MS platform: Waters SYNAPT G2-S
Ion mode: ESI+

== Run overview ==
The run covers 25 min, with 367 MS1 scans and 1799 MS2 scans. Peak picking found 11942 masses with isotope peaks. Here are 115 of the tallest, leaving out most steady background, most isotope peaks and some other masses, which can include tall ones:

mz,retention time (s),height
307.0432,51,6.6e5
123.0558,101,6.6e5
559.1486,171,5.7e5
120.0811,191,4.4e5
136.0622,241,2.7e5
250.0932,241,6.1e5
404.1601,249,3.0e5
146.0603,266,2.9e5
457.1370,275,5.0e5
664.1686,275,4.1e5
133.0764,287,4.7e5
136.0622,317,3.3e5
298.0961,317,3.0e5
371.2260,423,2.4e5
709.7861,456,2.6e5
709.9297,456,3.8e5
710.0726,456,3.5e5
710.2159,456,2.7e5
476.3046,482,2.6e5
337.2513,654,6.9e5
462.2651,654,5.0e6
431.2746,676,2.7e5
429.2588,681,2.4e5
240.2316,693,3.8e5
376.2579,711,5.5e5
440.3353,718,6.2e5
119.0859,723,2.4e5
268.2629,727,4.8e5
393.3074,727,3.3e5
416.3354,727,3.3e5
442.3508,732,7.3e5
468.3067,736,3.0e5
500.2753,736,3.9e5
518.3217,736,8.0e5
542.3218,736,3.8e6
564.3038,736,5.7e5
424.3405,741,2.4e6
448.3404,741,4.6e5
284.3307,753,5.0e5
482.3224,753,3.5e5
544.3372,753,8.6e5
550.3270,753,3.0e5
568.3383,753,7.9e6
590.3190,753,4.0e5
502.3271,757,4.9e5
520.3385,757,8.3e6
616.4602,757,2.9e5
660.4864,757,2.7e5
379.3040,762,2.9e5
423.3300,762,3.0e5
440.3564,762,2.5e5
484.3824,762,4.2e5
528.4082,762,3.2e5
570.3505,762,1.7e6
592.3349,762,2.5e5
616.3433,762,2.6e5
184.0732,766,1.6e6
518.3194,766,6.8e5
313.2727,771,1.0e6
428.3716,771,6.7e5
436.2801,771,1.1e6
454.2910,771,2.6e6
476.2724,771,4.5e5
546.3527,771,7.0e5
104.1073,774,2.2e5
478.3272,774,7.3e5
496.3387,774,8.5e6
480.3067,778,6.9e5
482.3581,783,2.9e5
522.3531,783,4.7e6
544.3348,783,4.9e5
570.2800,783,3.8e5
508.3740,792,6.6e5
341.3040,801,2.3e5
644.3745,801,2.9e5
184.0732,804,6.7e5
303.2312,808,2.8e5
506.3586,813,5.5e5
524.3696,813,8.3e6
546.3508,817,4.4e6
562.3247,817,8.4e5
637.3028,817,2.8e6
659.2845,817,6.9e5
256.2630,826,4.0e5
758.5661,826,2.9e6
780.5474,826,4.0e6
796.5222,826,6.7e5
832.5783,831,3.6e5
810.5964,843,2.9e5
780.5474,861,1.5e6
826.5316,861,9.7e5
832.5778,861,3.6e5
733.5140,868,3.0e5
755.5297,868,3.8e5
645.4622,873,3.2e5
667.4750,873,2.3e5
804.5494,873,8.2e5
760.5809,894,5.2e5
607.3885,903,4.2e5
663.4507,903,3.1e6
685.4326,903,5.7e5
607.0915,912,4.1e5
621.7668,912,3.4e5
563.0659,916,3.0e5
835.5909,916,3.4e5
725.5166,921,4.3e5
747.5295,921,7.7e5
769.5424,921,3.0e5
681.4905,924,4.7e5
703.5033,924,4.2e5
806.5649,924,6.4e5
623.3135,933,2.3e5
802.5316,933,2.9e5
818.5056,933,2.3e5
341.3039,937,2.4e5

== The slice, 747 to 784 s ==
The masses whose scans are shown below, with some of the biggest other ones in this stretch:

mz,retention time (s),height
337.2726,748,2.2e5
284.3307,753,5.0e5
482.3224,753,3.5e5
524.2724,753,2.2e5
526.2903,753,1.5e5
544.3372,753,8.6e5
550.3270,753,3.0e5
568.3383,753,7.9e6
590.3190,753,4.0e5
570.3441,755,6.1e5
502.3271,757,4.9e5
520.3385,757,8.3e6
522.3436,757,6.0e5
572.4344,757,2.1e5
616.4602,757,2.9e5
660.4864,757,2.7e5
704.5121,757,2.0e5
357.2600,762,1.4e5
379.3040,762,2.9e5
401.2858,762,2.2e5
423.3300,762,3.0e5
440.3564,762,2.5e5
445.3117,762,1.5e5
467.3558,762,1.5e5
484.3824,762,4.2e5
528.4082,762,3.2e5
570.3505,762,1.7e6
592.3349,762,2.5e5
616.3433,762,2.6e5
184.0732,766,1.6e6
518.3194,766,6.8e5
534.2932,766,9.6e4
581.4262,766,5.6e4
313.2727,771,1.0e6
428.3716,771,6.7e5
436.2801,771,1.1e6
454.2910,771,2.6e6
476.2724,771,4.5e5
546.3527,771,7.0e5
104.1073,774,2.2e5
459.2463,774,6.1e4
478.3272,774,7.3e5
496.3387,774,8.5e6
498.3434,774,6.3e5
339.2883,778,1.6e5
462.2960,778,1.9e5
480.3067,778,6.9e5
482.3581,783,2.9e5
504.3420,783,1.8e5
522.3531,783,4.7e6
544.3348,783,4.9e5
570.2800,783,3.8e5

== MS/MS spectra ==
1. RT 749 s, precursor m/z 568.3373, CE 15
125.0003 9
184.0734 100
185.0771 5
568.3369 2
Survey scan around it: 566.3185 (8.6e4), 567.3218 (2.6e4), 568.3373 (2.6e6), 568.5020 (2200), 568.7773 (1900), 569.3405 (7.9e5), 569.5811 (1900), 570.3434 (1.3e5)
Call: Probably LPC 22:6, C30H50NO7P, as [M+H]+.
Peak formulas, by exact mass: 125.0003 = C2H6O4P+; 184.0734 = C5H15NO4P+; 568.3369 = C30H51NO7P+ (precursor)

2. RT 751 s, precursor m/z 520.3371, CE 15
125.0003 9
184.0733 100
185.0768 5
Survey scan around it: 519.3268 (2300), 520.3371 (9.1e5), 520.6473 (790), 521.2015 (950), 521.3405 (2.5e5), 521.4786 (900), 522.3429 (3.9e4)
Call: Probably LPC 18:2, C26H50NO7P, as [M+H]+.
Peak formulas, by exact mass: 125.0003 = C2H6O4P+; 184.0733 = C5H15NO4P+

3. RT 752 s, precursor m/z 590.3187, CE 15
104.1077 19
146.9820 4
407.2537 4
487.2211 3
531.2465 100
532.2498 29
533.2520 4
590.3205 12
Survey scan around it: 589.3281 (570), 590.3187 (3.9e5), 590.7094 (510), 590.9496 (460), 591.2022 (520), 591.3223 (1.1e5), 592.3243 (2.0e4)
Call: Elutes with scan 1, and the two masses fit one molecule, C30H50NO7P, as [M+H]+ there and [M+Na]+ here. Lipid LPC 22:6 (C30H50NO7P, [M+Na]+); chains and positions are not fixed.
Peak formulas, by exact mass: 104.1077 = C5H14NO+; 146.9820 = C2H5NaO4P+; 531.2465 = C27H41NaO7P+ (C3H9N lost); 590.3205 = C30H50NNaO7P+ (precursor)

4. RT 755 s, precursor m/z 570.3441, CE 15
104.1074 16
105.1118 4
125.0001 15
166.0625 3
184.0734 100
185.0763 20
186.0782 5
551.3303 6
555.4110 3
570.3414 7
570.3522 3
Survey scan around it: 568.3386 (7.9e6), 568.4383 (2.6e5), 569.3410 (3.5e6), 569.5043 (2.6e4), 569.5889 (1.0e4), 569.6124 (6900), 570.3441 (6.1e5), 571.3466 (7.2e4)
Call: Ion formula probably C30H51NO7P+. The selected precursor is its M+2 isotope peak.

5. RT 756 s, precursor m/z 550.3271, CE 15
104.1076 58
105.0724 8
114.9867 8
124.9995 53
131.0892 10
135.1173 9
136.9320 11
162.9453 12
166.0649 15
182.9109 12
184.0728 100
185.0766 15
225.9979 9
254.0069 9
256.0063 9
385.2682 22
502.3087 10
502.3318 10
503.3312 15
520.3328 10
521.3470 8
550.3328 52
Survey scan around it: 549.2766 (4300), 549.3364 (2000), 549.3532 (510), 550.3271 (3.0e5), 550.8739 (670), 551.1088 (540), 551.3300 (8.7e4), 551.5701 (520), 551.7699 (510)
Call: Ion formula probably C30H49NO6P+. Class: Glycerophospholipids.
Peak formulas, by exact mass: 104.1076 = C5H14NO+; 124.9995 = C2H6O4P+; 135.1173 = C10H15+; 166.0649 = C12H8N+; 184.0728 = C5H15NO4P+; 502.3087 = C29H45NO4P+ (CH4O2 lost); 550.3328 = C30H49NO6P+ (precursor)

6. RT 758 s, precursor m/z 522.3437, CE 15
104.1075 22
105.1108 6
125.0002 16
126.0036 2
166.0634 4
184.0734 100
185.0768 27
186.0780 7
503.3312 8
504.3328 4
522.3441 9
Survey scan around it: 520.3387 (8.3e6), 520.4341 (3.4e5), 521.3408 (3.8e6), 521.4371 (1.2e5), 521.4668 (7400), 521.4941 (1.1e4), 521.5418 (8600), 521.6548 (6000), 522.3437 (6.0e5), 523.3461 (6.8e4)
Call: Probably LPC 18:2, C26H50NO7P, as [M+H]+. The selected precursor is its M+2 isotope peak.

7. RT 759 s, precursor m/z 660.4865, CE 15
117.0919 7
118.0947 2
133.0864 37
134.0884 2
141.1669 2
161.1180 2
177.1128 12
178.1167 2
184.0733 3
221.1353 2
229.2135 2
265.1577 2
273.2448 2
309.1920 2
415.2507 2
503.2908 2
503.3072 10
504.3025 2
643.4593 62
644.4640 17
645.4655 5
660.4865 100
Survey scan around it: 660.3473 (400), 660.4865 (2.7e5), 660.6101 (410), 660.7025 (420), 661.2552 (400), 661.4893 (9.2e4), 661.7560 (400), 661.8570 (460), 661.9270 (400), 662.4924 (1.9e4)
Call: The ion is C32H70NO12+.

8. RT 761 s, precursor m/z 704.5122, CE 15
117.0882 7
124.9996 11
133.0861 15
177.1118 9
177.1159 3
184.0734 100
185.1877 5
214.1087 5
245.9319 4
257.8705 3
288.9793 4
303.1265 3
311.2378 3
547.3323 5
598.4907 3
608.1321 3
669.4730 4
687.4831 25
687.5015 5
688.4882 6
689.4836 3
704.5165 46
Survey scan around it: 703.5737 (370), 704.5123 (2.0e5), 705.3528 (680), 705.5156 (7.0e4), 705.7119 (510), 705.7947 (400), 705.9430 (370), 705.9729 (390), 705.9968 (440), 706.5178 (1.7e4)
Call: Candidate ion formulas, none certain: C33H76N3O8P2+, score 0.14.

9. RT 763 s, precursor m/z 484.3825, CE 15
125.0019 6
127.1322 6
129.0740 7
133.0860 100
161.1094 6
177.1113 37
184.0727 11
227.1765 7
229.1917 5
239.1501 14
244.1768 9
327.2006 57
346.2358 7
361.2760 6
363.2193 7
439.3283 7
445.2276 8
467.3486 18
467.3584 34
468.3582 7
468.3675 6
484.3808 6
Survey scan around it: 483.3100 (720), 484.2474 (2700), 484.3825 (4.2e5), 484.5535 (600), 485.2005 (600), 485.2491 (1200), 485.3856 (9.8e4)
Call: Tentatively CCCCCCCCCCOCCOCCOCCOCCOCCOCCOCCO or a related isomer (C24H50O8, [M+NH4]+). Class: Organooxygen compounds. This scan alone may not settle the call.
Peak formulas, by exact mass: 133.0860 = C6H13O3+; 177.1113 = C8H17O4+; 239.1501 = C10H23O6+; 327.2006 = C14H31O8+ (C10H23N lost); 439.3283 = C22H47O8+ (C2H7N lost); 467.3584 = C24H51O8+ (NH3 lost); 484.3808 = C24H54NO8+ (precursor)

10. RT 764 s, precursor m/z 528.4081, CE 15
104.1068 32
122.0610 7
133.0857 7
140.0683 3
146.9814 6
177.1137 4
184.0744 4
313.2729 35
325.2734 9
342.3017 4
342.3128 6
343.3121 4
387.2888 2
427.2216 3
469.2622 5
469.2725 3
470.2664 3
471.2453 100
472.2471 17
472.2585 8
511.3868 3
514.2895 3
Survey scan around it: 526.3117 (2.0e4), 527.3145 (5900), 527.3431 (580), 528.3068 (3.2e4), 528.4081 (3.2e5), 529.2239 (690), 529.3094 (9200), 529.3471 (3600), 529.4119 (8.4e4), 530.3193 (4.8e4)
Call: The ion is C26H58NO9+. This scan alone may not settle the call. Much of the strong signal is not assigned to this ion.

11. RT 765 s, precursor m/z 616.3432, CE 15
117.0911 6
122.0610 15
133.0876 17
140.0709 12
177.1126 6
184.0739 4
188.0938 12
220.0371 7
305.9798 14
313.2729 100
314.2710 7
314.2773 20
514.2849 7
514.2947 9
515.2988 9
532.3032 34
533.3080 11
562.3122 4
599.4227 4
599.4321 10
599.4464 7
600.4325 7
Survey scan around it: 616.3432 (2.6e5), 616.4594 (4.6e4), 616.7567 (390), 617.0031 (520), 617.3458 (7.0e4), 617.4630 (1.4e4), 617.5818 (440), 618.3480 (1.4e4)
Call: Likely formula C27H54NO12P ([M+H]+, ion C27H55NO12P+).
Peak formulas, by exact mass: 117.0911 = C6H13O2+; 122.0610 = C7H8NO+; 140.0709 = C7H10NO2+; 177.1126 = C8H17O4+; 184.0739 = C5H15NO4P+; 220.0371 = C7H11NO5P+; 313.2729 = C19H37O3+; 314.2710 = C18H36NO3+; 514.2947 = C26H45NO7P+; 515.2988 = C23H48O10P+ (C4H7NO2 lost); 532.3032 = C26H47NO8P+
Chance of each structure for C27H54NO12P [M+H]+: CCCCCCCCCCCCCCCC(=O)OCC(O)COP(=O)(O)OCCNCC1(O)OCC(O)C(O)C1O: 41%; CCCCCCCCCCCCCCCC(=O)OC(CO)COP(=O)(O)OCCNCC1(O)OCC(O)C(O)C1O: 13%; something else: 46%

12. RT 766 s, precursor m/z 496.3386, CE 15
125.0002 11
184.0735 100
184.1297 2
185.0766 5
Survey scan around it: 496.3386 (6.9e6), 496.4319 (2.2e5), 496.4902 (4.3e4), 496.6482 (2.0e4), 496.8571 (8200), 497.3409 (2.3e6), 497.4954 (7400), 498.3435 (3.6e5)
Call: The ion is C24H51NO7P+.
Peak formulas, by exact mass: 125.0002 = C2H6O4P+; 184.0735 = C5H15NO4P+

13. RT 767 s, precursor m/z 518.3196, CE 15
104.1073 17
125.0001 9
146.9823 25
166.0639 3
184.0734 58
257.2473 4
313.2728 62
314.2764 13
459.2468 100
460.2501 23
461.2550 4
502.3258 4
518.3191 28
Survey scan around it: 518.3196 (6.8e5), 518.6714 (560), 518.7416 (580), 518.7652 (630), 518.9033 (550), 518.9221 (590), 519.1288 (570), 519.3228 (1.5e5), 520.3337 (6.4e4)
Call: Probably LPC 16:0, C24H50NO7P, as [M+Na]+.
Peak formulas, by exact mass: 104.1073 = C5H14NO+; 146.9823 = C2H5NaO4P+; 313.2728 = C19H37O3+; 459.2468 = C21H41NaO7P+ (C3H9N lost); 518.3191 = C24H50NNaO7P+ (precursor)

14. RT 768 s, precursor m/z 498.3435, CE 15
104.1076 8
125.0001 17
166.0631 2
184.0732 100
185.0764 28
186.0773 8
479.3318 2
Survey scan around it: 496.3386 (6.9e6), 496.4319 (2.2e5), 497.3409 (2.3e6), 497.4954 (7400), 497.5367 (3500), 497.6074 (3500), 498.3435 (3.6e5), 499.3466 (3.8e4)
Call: The ion is C24H51NO7P+. The selected precursor is its M+2 isotope peak.

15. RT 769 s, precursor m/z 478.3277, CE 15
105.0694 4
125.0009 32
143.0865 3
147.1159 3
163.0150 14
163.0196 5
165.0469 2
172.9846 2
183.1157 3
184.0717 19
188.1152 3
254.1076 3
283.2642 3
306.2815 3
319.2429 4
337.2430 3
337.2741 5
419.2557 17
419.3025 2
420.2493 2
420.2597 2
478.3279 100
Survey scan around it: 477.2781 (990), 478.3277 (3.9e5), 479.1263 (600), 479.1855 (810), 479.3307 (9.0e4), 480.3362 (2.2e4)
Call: Tentatively the lipid LPC O-16:2 (C24H48NO6P, [M+H]+).
Peak formulas, by exact mass: 105.0694 = C8H9+; 125.0009 = C2H6O4P+; 143.0865 = C11H11+; 163.0150 = C5H8O4P+; 183.1157 = C7H20O3P+; 283.2642 = C18H35O2+ (C6H14NO4P lost); 306.2815 = C20H36NO+; 319.2429 = C17H36O3P+ (C7H13NO3 lost); 337.2741 = C21H37O3+; 419.2557 = C21H40O6P+ (C3H9N lost); 420.2493 = C20H39NO6P+ (C4H10 lost); 478.3279 = C24H49NO6P+ (precursor)

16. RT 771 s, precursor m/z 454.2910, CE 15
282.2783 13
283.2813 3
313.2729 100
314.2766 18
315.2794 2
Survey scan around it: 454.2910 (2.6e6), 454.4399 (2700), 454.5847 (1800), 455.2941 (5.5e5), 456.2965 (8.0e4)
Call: LPE 16:0, C21H44NO7P, [M+H]+; lysophosphatidylethanolamine by its class-specific fragments.
Peak formulas, by exact mass: 282.2783 = C18H36NO+ (C3H9O6P lost); 313.2729 = C19H37O3+ (C2H8NO4P lost)

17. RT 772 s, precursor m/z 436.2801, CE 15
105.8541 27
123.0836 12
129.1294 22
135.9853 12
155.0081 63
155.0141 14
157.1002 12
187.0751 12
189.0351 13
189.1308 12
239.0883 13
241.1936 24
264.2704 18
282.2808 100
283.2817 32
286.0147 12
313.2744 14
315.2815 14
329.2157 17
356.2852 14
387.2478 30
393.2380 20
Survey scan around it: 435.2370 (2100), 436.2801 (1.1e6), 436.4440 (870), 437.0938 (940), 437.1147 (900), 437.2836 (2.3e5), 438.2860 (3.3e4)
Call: The ion is C21H43NO6P+. This ion alone may not settle the call.

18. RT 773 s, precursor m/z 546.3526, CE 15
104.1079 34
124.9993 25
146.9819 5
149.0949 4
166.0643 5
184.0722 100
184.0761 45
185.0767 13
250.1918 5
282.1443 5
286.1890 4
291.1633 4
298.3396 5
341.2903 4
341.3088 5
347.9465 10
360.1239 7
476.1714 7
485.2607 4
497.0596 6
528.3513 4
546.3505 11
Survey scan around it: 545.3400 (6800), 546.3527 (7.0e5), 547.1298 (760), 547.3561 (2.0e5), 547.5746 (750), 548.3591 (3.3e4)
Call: Likely formula C28H52NO7P ([M+H]+, ion C28H53NO7P+).
Peak formulas, by exact mass: 104.1079 = C5H14NO+; 124.9993 = C2H6O4P+; 166.0643 = C5H13NO3P+; 184.0761 = C12H10NO+; 546.3505 = C28H53NO7P+ (precursor)

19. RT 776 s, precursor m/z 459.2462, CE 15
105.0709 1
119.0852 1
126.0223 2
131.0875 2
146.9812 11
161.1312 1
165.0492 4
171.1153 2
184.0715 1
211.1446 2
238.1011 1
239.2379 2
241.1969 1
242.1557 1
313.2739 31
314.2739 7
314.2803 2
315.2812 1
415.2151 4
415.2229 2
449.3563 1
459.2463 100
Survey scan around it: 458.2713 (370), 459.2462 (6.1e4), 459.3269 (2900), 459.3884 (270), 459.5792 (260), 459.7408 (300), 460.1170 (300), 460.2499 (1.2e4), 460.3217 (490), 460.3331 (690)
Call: The ion is C21H41NaO7P+. This ion alone may not settle the call.
Peak formulas, by exact mass: 119.0852 = C9H11+; 146.9812 = C2H5NaO4P+; 239.2379 = C16H31O+; 313.2739 = C19H37O3+ (C2H4NaO4P lost); 459.2463 = C21H41NaO7P+ (precursor)

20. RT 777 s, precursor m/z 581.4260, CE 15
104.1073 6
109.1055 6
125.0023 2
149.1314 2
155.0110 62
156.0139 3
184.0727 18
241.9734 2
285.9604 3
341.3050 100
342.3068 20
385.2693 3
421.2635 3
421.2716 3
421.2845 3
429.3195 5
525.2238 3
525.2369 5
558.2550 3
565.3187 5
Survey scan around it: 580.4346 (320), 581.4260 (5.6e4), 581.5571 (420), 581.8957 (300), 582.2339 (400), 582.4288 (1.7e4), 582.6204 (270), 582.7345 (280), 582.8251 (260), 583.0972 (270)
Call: Candidate ion formulas, none certain: C29H62N2O7P+, score 0.10. By mass alone: 104.1073 C5H14NO+.

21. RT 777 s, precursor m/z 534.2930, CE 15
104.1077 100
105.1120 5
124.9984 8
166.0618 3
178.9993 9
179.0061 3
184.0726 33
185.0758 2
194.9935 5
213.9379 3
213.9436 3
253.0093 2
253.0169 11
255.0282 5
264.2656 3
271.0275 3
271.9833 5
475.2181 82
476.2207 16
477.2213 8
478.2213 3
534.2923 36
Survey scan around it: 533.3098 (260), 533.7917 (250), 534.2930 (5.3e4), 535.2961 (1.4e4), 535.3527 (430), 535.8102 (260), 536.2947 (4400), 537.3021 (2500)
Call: Comes out with scan 13, and together they fit one molecule, C24H50NO7P, as [M+Na]+ there and [M+K]+ here. Probably LPC 16:0, C24H50NO7P, as [M+K]+.
Peak formulas, by exact mass: 104.1077 = C5H14NO+; 184.0726 = C5H15NO4P+; 534.2923 = C24H50KNO7P+ (precursor)

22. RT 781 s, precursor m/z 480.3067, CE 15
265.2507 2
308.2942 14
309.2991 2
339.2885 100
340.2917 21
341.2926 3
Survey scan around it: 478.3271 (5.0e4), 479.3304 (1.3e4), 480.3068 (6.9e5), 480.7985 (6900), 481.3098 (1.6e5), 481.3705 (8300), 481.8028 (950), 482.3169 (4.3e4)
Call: LPE 18:1, C23H46NO7P, [M+H]+; lysophosphatidylethanolamine by its class-specific fragments.
Peak formulas, by exact mass: 308.2942 = C20H38NO+ (C3H9O6P lost); 339.2885 = C21H39O3+ (C2H8NO4P lost)

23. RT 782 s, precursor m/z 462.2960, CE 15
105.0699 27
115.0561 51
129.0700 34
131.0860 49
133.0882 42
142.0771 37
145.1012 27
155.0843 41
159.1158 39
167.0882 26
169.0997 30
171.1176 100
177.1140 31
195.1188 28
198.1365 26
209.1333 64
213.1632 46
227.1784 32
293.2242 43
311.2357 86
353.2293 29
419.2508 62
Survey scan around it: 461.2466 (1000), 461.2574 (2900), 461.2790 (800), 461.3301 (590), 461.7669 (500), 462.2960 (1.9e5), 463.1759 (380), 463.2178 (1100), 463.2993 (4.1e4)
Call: Tentatively the lipid LPE 18:1 (C23H46NO7P, [M+H-H2O]+). This ion alone may not settle the call.
Peak formulas, by exact mass: 105.0699 = C8H9+; 129.0700 = C10H9+; 131.0860 = C10H11+; 142.0771 = C11H10+•; 145.1012 = C11H13+; 155.0843 = C5H16O3P+; 169.0997 = C6H18O3P+; 171.1176 = C13H15+; 209.1333 = C16H17+; 213.1632 = C16H21+; 227.1784 = C17H23+; 293.2242 = C15H34O3P+ (C8H11NO3 lost)

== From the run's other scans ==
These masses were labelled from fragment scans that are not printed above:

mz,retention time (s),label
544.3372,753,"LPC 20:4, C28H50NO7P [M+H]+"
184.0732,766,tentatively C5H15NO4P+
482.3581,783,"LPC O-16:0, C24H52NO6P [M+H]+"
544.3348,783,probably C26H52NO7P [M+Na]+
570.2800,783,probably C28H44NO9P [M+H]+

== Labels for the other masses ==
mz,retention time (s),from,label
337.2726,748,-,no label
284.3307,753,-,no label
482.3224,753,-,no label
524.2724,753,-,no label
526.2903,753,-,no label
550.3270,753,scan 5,tentatively C30H49NO6P+
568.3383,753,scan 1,"likely LPC 22:6, C30H50NO7P [M+H]+"
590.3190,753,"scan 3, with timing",probably [M+Na]+ of the molecule that gives 568.3383 (likely LPC 22:6)
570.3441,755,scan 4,perhaps an isotope peak of C30H51NO7P+
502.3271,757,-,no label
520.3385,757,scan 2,"likely LPC 18:2, C26H50NO7P [M+H]+"
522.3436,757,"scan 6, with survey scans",probably an isotope peak of 520.3385
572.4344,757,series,"probably an ethoxylated polymer, in a series 44.026 Da apart in neutral mass"
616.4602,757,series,"probably an ethoxylated polymer, in a series 44.026 Da apart in neutral mass"
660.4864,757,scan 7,"probably C32H70NO12+, in a PEG-type series, so probably a contaminant"
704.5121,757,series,"probably an ethoxylated polymer, in a series 44.026 Da apart in neutral mass"
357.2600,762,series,"probably an ethoxylated polymer, in a series 44.026 Da apart in neutral mass"
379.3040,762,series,"probably an ethoxylated polymer, in a series 44.026 Da apart in neutral mass"
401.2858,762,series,"probably an ethoxylated polymer, in a series 44.026 Da apart in neutral mass"
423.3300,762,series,"probably an ethoxylated polymer, in a series 44.026 Da apart in neutral mass"
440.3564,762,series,"probably an ethoxylated polymer, in a series 44.026 Da apart in neutral mass"
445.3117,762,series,"probably an ethoxylated polymer, in a series 44.026 Da apart in neutral mass"
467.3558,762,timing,"probably [M+H]+ of the molecule that gives 484.3824 (tentatively CCCCCCCCCCOCCOCCOCCOCCOCCOCCOCCO or an isomer), usually a lab contaminant"
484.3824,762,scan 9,"tentatively CCCCCCCCCCOCCOCCOCCOCCOCCOCCOCCO or an isomer, C24H50O8 [M+NH4]+, usually a lab contaminant"
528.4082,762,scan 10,"probably C26H58NO9+ (the spectrum may be mixed), in a PEG-type series, so probably a contaminant"
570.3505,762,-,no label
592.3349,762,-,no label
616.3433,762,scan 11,probably C27H54NO12P [M+H]+
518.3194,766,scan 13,"likely LPC 16:0, C24H50NO7P [M+Na]+"
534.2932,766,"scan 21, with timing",probably [M+K]+ of the molecule that gives 518.3194 (likely LPC 16:0)
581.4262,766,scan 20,no label
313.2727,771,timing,probably an in-source fragment of the molecule that gives 454.2910 (LPE 16:0)
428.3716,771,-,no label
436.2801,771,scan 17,probably C21H43NO6P+
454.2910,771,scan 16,"LPE 16:0, C21H44NO7P [M+H]+"
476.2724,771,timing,probably [M+Na]+ of the molecule that gives 454.2910 (LPE 16:0)
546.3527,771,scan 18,probably C28H52NO7P [M+H]+
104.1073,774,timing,probably an in-source fragment of the molecule that gives 546.3527 (C28H52NO7P)
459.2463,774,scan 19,probably C21H41NaO7P+
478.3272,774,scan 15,"tentatively LPC O-16:2, C24H48NO6P [M+H]+"
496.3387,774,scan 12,C24H51NO7P+
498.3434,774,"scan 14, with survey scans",probably an isotope peak of 496.3387
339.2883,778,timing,probably an in-source fragment of the molecule that gives 480.3067 (LPE 18:1)
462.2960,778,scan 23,"tentatively LPE 18:1, C23H46NO7P [M+H-H2O]+"
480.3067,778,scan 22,"LPE 18:1, C23H46NO7P [M+H]+"
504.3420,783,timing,probably [M+Na]+ of the molecule that gives 482.3581 (LPC O-16:0)
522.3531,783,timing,probably [M+H]+ of the molecule that gives 544.3348 (C26H52NO7P)

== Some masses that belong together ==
- At 753 s, 2 masses probably come from one molecule, likely LPC 22:6 (C30H50NO7P): 568.3383 [M+H]+ and 590.3190 [M+Na]+.
- At 762 s, 2 masses probably come from one molecule, tentatively CCCCCCCCCCOCCOCCOCCOCCOCCOCCOCCO or an isomer (C24H50O8), usually a lab contaminant: 484.3824 [M+NH4]+ and 467.3558 [M+H]+.
- At 766 s, 2 masses probably come from one molecule, likely LPC 16:0 (C24H50NO7P): 518.3194 [M+Na]+ and 534.2932 [M+K]+.
- At 771 s, 3 masses probably come from one molecule, LPE 16:0 (C21H44NO7P): 454.2910 [M+H]+, 476.2724 [M+Na]+ and 313.2727 fragment.
- At 771 s, 2 masses probably come from one molecule, C28H52NO7P: 546.3527 [M+H]+ and 104.1073 fragment.
- At 778 s, 2 masses probably come from one molecule, LPE 18:1 (C23H46NO7P): 480.3067 [M+H]+ and 339.2883 fragment.
- At 783 s, 2 masses probably come from one molecule, LPC O-16:0 (C24H52NO6P): 482.3581 [M+H]+ and 504.3420 [M+Na]+.
- At 783 s, 2 masses probably come from one molecule, C26H52NO7P: 544.3348 [M+Na]+ and 522.3531 [M+H]+.